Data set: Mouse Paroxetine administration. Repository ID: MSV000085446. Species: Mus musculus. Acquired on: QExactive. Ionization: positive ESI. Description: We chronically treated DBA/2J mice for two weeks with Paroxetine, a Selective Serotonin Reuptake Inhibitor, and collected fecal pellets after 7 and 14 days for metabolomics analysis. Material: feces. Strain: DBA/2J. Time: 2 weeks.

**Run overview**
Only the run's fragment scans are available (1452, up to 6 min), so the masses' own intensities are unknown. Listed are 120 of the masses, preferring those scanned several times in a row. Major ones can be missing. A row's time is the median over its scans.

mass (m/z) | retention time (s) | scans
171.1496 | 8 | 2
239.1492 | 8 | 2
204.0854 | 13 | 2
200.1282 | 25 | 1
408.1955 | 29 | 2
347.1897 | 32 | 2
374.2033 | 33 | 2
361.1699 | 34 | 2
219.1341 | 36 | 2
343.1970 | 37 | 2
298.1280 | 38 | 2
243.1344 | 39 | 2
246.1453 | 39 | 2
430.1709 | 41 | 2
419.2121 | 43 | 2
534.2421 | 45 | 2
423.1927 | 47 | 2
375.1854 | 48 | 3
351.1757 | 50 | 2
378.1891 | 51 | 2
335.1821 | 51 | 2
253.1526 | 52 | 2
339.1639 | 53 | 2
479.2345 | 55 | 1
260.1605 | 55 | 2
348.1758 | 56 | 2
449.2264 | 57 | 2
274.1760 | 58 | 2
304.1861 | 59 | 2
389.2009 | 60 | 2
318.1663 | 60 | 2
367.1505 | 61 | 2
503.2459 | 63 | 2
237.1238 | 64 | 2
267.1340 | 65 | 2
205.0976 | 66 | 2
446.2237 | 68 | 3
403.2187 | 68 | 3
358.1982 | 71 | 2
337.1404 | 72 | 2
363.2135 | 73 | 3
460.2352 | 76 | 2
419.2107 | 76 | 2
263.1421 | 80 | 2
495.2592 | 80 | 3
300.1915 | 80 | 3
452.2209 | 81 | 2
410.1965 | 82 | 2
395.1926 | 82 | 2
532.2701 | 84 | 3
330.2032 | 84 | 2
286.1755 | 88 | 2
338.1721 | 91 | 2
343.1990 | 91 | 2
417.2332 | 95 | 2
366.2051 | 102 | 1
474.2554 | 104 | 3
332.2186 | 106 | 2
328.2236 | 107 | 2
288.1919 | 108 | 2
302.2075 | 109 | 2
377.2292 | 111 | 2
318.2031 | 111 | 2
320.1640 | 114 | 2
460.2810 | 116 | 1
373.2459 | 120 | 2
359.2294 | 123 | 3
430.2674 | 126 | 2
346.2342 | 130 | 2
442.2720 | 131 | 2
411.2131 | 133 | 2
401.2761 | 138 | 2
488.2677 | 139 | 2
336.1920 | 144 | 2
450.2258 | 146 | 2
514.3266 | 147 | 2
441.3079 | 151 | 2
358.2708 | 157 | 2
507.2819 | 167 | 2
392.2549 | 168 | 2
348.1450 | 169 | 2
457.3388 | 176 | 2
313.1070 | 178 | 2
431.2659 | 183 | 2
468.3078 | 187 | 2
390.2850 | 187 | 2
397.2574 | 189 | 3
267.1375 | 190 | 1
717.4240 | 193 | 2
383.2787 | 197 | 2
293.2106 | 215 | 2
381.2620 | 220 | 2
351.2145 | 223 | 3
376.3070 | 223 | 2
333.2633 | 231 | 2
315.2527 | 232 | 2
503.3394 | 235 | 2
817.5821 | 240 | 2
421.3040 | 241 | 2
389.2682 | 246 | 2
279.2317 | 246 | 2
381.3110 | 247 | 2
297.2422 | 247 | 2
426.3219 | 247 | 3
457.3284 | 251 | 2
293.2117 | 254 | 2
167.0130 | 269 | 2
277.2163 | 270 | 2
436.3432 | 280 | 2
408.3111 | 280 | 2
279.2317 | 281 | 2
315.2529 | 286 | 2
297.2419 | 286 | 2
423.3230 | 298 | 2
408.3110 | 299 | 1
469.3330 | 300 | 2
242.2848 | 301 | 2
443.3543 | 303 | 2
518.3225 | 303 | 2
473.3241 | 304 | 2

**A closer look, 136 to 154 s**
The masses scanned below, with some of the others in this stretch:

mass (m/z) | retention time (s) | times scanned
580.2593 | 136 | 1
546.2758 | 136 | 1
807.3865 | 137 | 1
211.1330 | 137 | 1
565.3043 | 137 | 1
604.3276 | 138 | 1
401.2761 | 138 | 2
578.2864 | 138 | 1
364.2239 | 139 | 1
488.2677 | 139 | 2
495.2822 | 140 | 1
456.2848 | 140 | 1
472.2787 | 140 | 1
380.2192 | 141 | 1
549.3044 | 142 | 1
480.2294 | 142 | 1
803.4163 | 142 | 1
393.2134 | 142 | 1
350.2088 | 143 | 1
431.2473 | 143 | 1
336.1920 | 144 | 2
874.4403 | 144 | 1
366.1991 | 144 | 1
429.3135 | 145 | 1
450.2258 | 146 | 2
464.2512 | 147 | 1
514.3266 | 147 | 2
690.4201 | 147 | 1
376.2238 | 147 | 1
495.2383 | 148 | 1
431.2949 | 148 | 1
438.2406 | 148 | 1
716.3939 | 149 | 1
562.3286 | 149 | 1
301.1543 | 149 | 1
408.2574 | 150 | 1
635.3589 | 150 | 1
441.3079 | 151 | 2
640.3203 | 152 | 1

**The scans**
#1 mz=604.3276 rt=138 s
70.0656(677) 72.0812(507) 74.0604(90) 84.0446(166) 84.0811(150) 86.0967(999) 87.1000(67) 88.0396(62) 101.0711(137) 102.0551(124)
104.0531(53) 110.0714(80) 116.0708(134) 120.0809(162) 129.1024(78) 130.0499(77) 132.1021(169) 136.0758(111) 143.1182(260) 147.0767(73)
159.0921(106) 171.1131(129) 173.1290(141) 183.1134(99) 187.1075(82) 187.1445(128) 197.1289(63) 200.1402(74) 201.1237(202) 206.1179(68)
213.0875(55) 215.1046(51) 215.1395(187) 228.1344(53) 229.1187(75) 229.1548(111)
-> Fragments with one fitting formula: 159.0921 C10H11N2+, 147.0767 C5H11N2O3+, 130.0499 C5H8NO3+, 116.0708 C5H10NO2+, 102.0551 C4H8NO2+, 101.0711 C4H9N2O+, 88.0396 C3H6NO2+, 86.0967 C5H12N+, 84.0811 C5H10N+, 84.0446 C4H6NO+, 74.0604 C3H8NO+, 72.0812 C4H10N+, 70.0656 C4H8N+. Often a marker: 86.0967 (leucine or isoleucine immonium), 84.0446 (glutamate or glutamine fragment), 70.0656 (proline immonium); isomers are possible.

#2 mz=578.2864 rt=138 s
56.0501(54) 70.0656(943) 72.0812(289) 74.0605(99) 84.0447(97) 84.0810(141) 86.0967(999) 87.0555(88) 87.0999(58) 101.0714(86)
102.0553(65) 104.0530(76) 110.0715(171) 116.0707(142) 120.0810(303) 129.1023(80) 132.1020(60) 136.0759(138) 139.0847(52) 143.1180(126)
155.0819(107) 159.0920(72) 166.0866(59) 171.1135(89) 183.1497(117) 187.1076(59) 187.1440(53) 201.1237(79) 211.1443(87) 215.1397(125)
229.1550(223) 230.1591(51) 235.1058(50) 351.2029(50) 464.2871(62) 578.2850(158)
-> Fragments with one fitting formula: 159.0920 C10H11N2+, 116.0707 C5H10NO2+, 102.0553 C4H8NO2+, 101.0714 C4H9N2O+, 87.0555 C3H7N2O+, 86.0967 C5H12N+, 84.0810 C5H10N+, 84.0447 C4H6NO+, 74.0605 C3H8NO+, 72.0812 C4H10N+, 70.0656 C4H8N+, 56.0501 C3H6N+. Often a marker: 86.0967 (leucine or isoleucine immonium), 70.0656 (proline immonium); isomers are possible.

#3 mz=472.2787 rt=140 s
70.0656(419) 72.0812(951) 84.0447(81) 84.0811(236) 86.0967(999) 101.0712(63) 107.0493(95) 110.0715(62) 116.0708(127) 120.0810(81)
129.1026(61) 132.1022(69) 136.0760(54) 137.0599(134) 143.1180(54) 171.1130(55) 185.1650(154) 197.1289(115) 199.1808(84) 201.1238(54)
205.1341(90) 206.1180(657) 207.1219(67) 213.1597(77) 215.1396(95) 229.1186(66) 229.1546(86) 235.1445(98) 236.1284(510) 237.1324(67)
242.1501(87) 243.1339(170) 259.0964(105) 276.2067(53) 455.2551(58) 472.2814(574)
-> Fragments with one fitting formula: 129.1026 C6H13N2O+, 116.0708 C5H10NO2+, 101.0712 C4H9N2O+, 86.0967 C5H12N+, 84.0811 C5H10N+, 84.0447 C4H6NO+, 72.0812 C4H10N+, 70.0656 C4H8N+. Often a marker: 86.0967 (leucine or isoleucine immonium), 84.0811 (lysine or pipecolate immonium), 70.0656 (proline immonium); isomers are possible. Ranked ion formulas (unconfirmed): C26H38N3O5+ 0.19.

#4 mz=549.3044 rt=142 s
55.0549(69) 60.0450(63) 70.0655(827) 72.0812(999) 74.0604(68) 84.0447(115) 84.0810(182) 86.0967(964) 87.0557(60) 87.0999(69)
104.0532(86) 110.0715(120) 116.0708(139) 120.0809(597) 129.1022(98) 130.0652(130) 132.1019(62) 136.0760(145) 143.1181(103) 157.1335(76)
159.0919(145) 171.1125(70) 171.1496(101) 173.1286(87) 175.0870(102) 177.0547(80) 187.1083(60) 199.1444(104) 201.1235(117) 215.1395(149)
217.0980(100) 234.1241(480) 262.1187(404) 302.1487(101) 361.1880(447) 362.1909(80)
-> Ion C26H41N6O7+, likely [M+H]+ of C26H40N6O7; structure open. This scan alone may not settle the call.
Possible structures for C26H40N6O7 [M+H]+ (probability):
  CC(NC(=O)C(NC(=O)C(NC(=O)C(Cc1ccccc1)NC(=O)C(N)CC(N)=O)C(C)C)C(C)C)C(=O)O (in silico) (18%)
  something else (82%)
Annotated peaks:
  55.0549 C4H7+
  60.0450 C2H6NO+
  70.0655 C4H8N+
  72.0812 C4H10N+
  74.0604 C3H8NO+
  84.0447 C4H6NO+
  84.0810 C5H10N+
  86.0967 C5H12N+
  87.0557 C3H7N2O+
  110.0715 C5H8N3+
  116.0708 C5H10NO2+
  129.1022 C6H13N2O+
  130.0652 C9H8N+
  132.1019 C6H14NO2+
  136.0760 C8H10NO+
  143.1181 C7H15N2O+
  157.1335 C8H17N2O+
  159.0919 C10H11N2+
  171.1125 C8H15N2O2+
  171.1496 C9H19N2O+
  173.1286 C8H17N2O2+
  175.0870 C10H11N2O+
  177.0547 C10H9O3+
  187.1083 C8H15N2O3+
  199.1444 C10H19N2O2+
  201.1235 C9H17N2O3+
  215.1395 C10H19N2O3+
  217.0980 C12H13N2O2+
  234.1241 C12H16N3O2+
  262.1187 C13H16N3O3+
  361.1880 C18H25N4O4+

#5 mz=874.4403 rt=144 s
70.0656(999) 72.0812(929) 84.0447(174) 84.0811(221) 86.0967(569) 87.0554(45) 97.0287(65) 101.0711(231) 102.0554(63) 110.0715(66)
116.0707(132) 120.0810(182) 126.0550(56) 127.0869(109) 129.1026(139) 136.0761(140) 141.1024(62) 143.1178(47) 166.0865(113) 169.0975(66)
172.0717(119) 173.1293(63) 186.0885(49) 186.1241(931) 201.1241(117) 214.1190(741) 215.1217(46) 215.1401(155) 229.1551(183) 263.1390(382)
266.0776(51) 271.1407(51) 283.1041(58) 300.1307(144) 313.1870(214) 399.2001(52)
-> Tentative composition C39H60N11O12+.
Annotated peaks:
  70.0656 C4H8N+
  72.0812 C4H10N+
  84.0447 C4H6NO+
  84.0811 C5H10N+
  86.0967 C5H12N+
  87.0554 C3H7N2O+
  97.0287 C5H5O2+
  101.0711 C4H9N2O+
  102.0554 C4H8NO2+
  110.0715 C5H8N3+
  116.0707 C5H10NO2+
  126.0550 C6H8NO2+
  127.0869 C6H11N2O+
  129.1026 C6H13N2O+
  136.0761 C8H10NO+
  141.1024 C7H13N2O+
  143.1178 C7H15N2O+
  166.0865 C9H12NO2+
  169.0975 C8H13N2O2+
  172.0717 C6H10N3O3+
  173.1293 C8H17N2O2+
  186.0885 C7H12N3O3+
  186.1241 C8H16N3O2+
  201.1241 C9H17N2O3+
  214.1190 C9H16N3O3+
  215.1401 C10H19N2O3+
  229.1551 C11H21N2O3+
  263.1390 C14H19N2O3+

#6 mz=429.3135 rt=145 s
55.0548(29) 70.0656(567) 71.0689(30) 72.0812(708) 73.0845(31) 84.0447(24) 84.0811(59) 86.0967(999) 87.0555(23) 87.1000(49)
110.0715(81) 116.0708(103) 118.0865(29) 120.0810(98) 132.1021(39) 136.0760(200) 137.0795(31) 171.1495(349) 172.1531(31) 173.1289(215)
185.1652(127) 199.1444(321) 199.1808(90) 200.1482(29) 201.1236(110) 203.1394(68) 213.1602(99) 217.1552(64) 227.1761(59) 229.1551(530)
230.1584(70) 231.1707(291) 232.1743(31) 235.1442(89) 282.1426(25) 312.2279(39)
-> Fragments with one fitting formula: 116.0708 C5H10NO2+, 86.0967 C5H12N+, 84.0811 C5H10N+, 72.0812 C4H10N+, 70.0656 C4H8N+. Often a marker: 86.0967 (leucine or isoleucine immonium), 70.0656 (proline immonium); isomers are possible. Ranked ion formulas (unconfirmed): C26H41N2O3+ 0.13.

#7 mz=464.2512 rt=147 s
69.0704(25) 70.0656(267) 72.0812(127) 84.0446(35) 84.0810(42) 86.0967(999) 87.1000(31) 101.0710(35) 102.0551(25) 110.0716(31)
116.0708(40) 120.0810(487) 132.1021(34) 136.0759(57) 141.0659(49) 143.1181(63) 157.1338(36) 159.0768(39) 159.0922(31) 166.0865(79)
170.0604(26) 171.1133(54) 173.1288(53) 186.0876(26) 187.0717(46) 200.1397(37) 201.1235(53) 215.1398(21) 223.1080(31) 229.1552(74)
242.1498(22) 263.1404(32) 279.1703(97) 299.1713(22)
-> Tentative composition C22H34N5O6+. The call may need more than this one scan.
Possible structures for C22H33N5O6 [M+H]+ (probability):
  NCC(=O)N1CCCC1C(=O)N1CCCC1C(=O)N1CCCC1C(=O)N1CCCC1C(=O)O (39%)
  something else (61%)
Annotated peaks:
  70.0656 C4H8N+
  72.0812 C4H10N+
  84.0810 C5H10N+
  86.0967 C5H12N+
  116.0708 C5H10NO2+
  136.0759 C8H10NO+
  141.0659 C6H9N2O2+
  143.1181 C7H15N2O+
  166.0865 C9H12NO2+
  171.1133 C8H15N2O2+
  173.1288 C8H17N2O2+
  187.0717 C7H11N2O4+
  201.1235 C9H17N2O3+
  229.1552 C11H21N2O3+
  279.1703 C15H23N2O3+

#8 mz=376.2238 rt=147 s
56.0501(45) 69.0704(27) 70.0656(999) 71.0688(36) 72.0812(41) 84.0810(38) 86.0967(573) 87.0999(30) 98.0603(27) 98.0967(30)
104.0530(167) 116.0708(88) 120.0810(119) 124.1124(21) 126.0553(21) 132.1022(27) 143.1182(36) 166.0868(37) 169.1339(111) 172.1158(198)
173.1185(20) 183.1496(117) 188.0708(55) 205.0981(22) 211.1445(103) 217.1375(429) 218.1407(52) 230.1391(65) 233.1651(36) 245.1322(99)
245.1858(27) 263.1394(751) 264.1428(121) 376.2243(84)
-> Ion C20H30N3O4+, likely [M+H]+ of C20H29N3O4; structure open.
Annotated peaks:
  56.0501 C3H6N+
  70.0656 C4H8N+
  72.0812 C4H10N+
  86.0967 C5H12N+
  116.0708 C5H10NO2+
  169.1339 C9H17N2O+
  183.1496 C10H19N2O+
  188.0708 C11H10NO2+
  211.1445 C11H19N2O2+
  230.1391 C11H20NO4+
  245.1322 C19H17+
  263.1394 C14H19N2O3+
  376.2243 C20H30N3O4+ precursor

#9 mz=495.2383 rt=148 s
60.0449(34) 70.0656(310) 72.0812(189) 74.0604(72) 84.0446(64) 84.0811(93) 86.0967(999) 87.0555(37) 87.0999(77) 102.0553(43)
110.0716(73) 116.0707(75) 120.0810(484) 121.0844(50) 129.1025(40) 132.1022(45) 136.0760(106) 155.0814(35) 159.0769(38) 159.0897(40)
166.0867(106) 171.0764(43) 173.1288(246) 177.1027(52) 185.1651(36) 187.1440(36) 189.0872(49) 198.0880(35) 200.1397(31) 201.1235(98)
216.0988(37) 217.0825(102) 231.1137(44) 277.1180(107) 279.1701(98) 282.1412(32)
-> Fragments with one fitting formula: 116.0707 C5H10NO2+, 86.0967 C5H12N+, 84.0811 C5H10N+, 84.0446 C4H6NO+, 74.0604 C3H8NO+, 72.0812 C4H10N+, 70.0656 C4H8N+. Often a marker: 86.0967 (leucine or isoleucine immonium), 70.0656 (proline immonium); isomers are possible.

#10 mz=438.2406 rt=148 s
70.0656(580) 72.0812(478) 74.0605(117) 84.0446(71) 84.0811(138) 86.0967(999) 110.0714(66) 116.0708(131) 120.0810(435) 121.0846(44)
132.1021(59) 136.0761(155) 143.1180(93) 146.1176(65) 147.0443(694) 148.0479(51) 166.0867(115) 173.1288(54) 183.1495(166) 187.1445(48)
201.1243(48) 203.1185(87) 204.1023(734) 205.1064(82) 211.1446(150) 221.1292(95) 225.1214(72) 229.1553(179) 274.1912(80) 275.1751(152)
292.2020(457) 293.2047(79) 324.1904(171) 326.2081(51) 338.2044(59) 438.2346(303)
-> Tentatively Dicoumaroyl Spermidine, O=C(C=Cc1ccc(O)cc1)NCCCCNCCCNC(=O)C=Cc1ccc(O)cc1 (C25H31N3O4, [M+H]+).
Possible structures for C25H31N3O4 [M+H]+ (probability):
  Dicoumaroyl Spermidine, O=C(C=Cc1ccc(O)cc1)NCCCCNCCCNC(=O)C=Cc1ccc(O)cc1 (65%)
  O=C1CC(c2ccc(O)cc2)NCCCN(C(=O)C=Cc2ccc(O)cc2)CCCCN1 (5%)
  NCCCNCCCCN(C(=O)C=Cc1ccc(O)cc1)C(=O)C=Cc1ccc(O)cc1 (3%)
  something else (27%)
Annotated peaks:
  70.0656 C4H8N+
  72.0812 C4H10N+
  74.0605 C3H8NO+
  84.0446 C4H6NO+
  84.0811 C5H10N+
  86.0967 C5H12N+
  110.0714 C5H8N3+
  116.0708 C5H10NO2+
  132.1021 C6H14NO2+
  136.0761 C8H10NO+
  143.1180 C7H15N2O+
  146.1176 C7H16NO2+
  147.0443 C9H7O2+
  166.0867 C9H12NO2+
  173.1288 C8H17N2O2+
  183.1495 C10H19N2O+
  187.1445 C9H19N2O2+
  201.1243 C9H17N2O3+
  203.1185 C12H15N2O+
  204.1023 C12H14NO2+
  211.1446 C11H19N2O2+
  221.1292 C12H17N2O2+
  229.1553 C11H21N2O3+
  274.1912 C16H24N3O+
  275.1751 C16H23N2O2+
  292.2020 C16H26N3O2+
  324.1904 C16H26N3O4+
  438.2346 C25H32N3O4+ precursor

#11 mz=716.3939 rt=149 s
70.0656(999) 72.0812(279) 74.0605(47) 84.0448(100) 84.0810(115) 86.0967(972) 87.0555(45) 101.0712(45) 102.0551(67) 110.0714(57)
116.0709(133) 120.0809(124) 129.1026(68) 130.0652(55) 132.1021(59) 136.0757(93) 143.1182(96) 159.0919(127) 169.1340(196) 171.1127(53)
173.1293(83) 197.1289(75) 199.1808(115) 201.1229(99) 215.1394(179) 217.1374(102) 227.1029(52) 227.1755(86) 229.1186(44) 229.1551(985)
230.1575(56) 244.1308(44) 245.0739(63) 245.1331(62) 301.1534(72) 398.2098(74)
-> Fragments with one fitting formula: 169.1340 C9H17N2O+, 159.0919 C10H11N2+, 130.0652 C9H8N+, 129.1026 C6H13N2O+, 116.0709 C5H10NO2+, 102.0551 C4H8NO2+, 86.0967 C5H12N+, 84.0810 C5H10N+, 84.0448 C4H6NO+, 72.0812 C4H10N+, 70.0656 C4H8N+. Often a marker: 86.0967 (leucine or isoleucine immonium), 70.0656 (proline immonium); isomers are possible.

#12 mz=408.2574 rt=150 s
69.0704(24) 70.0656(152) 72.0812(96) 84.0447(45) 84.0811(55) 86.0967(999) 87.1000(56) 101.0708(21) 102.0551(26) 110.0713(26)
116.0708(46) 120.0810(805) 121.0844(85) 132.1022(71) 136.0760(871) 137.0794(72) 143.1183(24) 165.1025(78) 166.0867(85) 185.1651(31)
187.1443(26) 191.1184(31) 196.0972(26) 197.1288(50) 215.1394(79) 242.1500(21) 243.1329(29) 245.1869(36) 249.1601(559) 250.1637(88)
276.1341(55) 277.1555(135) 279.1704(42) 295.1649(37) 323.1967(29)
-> Fragments with one fitting formula: 86.0967 C5H12N+, 84.0811 C5H10N+, 72.0812 C4H10N+, 70.0656 C4H8N+. Often a marker: 86.0967 (leucine or isoleucine immonium), 70.0656 (proline immonium); isomers are possible.

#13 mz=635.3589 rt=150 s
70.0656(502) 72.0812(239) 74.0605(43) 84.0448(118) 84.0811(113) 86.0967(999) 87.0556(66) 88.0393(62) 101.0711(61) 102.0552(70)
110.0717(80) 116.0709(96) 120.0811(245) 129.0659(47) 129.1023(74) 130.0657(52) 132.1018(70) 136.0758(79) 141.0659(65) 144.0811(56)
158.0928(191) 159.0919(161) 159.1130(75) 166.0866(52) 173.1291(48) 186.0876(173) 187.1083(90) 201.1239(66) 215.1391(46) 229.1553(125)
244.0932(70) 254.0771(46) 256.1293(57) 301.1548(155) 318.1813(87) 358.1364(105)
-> Fragments with one fitting formula: 159.0919 C10H11N2+, 144.0811 C10H10N+, 141.0659 C6H9N2O2+, 130.0657 C9H8N+, 116.0709 C5H10NO2+, 102.0552 C4H8NO2+, 101.0711 C4H9N2O+, 88.0393 C3H6NO2+, 87.0556 C3H7N2O+, 86.0967 C5H12N+, 84.0811 C5H10N+, 84.0448 C4H6NO+, 72.0812 C4H10N+, 70.0656 C4H8N+. Often a marker: 159.0919 (tryptophan immonium), 86.0967 (leucine or isoleucine immonium), 70.0656 (proline immonium); isomers are possible.

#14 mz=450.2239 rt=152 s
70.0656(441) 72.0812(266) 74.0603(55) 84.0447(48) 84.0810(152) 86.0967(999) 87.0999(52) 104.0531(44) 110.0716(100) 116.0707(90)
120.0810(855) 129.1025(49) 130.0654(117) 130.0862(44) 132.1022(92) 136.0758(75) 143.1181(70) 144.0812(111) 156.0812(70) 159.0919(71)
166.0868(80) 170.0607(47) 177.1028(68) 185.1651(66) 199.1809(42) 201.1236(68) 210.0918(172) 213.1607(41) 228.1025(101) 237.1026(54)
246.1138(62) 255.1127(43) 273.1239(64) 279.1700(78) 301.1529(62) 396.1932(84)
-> Fragments with one fitting formula: 159.0919 C10H11N2+, 156.0812 C11H10N+, 144.0812 C10H10N+, 130.0654 C9H8N+, 116.0707 C5H10NO2+, 86.0967 C5H12N+, 84.0810 C5H10N+, 74.0603 C3H8NO+, 72.0812 C4H10N+, 70.0656 C4H8N+. Often a marker: 86.0967 (leucine or isoleucine immonium), 84.0810 (lysine or pipecolate immonium), 70.0656 (proline immonium); isomers are possible. Ranked ion formulas (unconfirmed): C22H32N3O7+ 0.33.

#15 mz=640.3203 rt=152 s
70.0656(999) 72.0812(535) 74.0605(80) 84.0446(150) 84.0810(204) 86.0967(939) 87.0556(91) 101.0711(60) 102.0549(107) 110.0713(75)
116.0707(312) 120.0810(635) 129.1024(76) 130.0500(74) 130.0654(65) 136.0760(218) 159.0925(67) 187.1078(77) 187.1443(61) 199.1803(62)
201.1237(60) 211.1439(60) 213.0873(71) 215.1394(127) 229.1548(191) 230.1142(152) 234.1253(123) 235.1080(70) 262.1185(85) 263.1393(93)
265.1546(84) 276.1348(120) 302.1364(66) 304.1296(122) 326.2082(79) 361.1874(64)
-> Fragments with one fitting formula: 136.0760 C8H10NO+, 130.0654 C9H8N+, 130.0500 C5H8NO3+, 116.0707 C5H10NO2+, 110.0713 C5H8N3+, 102.0549 C4H8NO2+, 101.0711 C4H9N2O+, 87.0556 C3H7N2O+, 86.0967 C5H12N+, 84.0810 C5H10N+, 84.0446 C4H6NO+, 74.0605 C3H8NO+, 72.0812 C4H10N+, 70.0656 C4H8N+. Often a marker: 136.0760 (tyrosine immonium), 86.0967 (leucine or isoleucine immonium), 84.0810 (lysine or pipecolate immonium); isomers are possible.

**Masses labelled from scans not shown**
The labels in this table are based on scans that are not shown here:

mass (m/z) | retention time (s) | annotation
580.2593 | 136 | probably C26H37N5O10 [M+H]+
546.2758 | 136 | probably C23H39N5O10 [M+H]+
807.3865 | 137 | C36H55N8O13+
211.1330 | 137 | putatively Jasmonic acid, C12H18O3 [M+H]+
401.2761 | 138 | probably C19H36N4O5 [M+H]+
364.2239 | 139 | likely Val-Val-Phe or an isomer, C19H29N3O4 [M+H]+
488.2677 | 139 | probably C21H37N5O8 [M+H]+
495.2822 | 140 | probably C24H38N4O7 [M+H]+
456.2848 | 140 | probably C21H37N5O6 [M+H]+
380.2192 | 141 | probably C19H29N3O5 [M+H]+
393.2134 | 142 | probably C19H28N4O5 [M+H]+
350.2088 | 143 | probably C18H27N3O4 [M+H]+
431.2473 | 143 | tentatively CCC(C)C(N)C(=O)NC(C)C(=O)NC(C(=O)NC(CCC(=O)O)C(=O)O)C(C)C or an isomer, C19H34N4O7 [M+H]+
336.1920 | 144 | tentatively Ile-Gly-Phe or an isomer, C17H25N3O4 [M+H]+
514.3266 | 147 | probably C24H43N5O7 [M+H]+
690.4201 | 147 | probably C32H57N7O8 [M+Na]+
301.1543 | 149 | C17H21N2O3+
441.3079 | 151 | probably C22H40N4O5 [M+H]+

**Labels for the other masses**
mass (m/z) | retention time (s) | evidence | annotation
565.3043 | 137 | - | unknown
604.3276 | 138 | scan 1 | unknown
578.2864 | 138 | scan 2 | unknown
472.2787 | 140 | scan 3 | unknown
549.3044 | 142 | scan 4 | probably C26H40N6O7 [M+H]+
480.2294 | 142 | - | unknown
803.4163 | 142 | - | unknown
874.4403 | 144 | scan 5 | tentatively C39H60N11O12+
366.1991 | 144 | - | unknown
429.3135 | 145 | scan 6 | unknown
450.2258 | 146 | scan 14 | unknown
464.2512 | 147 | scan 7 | tentatively C22H34N5O6+
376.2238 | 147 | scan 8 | probably C20H29N3O4 [M+H]+
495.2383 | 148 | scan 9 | unknown
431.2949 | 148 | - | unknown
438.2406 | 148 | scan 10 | tentatively Dicoumaroyl Spermidine, C25H31N3O4 [M+H]+
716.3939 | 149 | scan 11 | unknown
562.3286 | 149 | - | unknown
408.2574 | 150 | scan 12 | unknown
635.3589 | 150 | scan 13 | unknown
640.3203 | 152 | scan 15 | unknown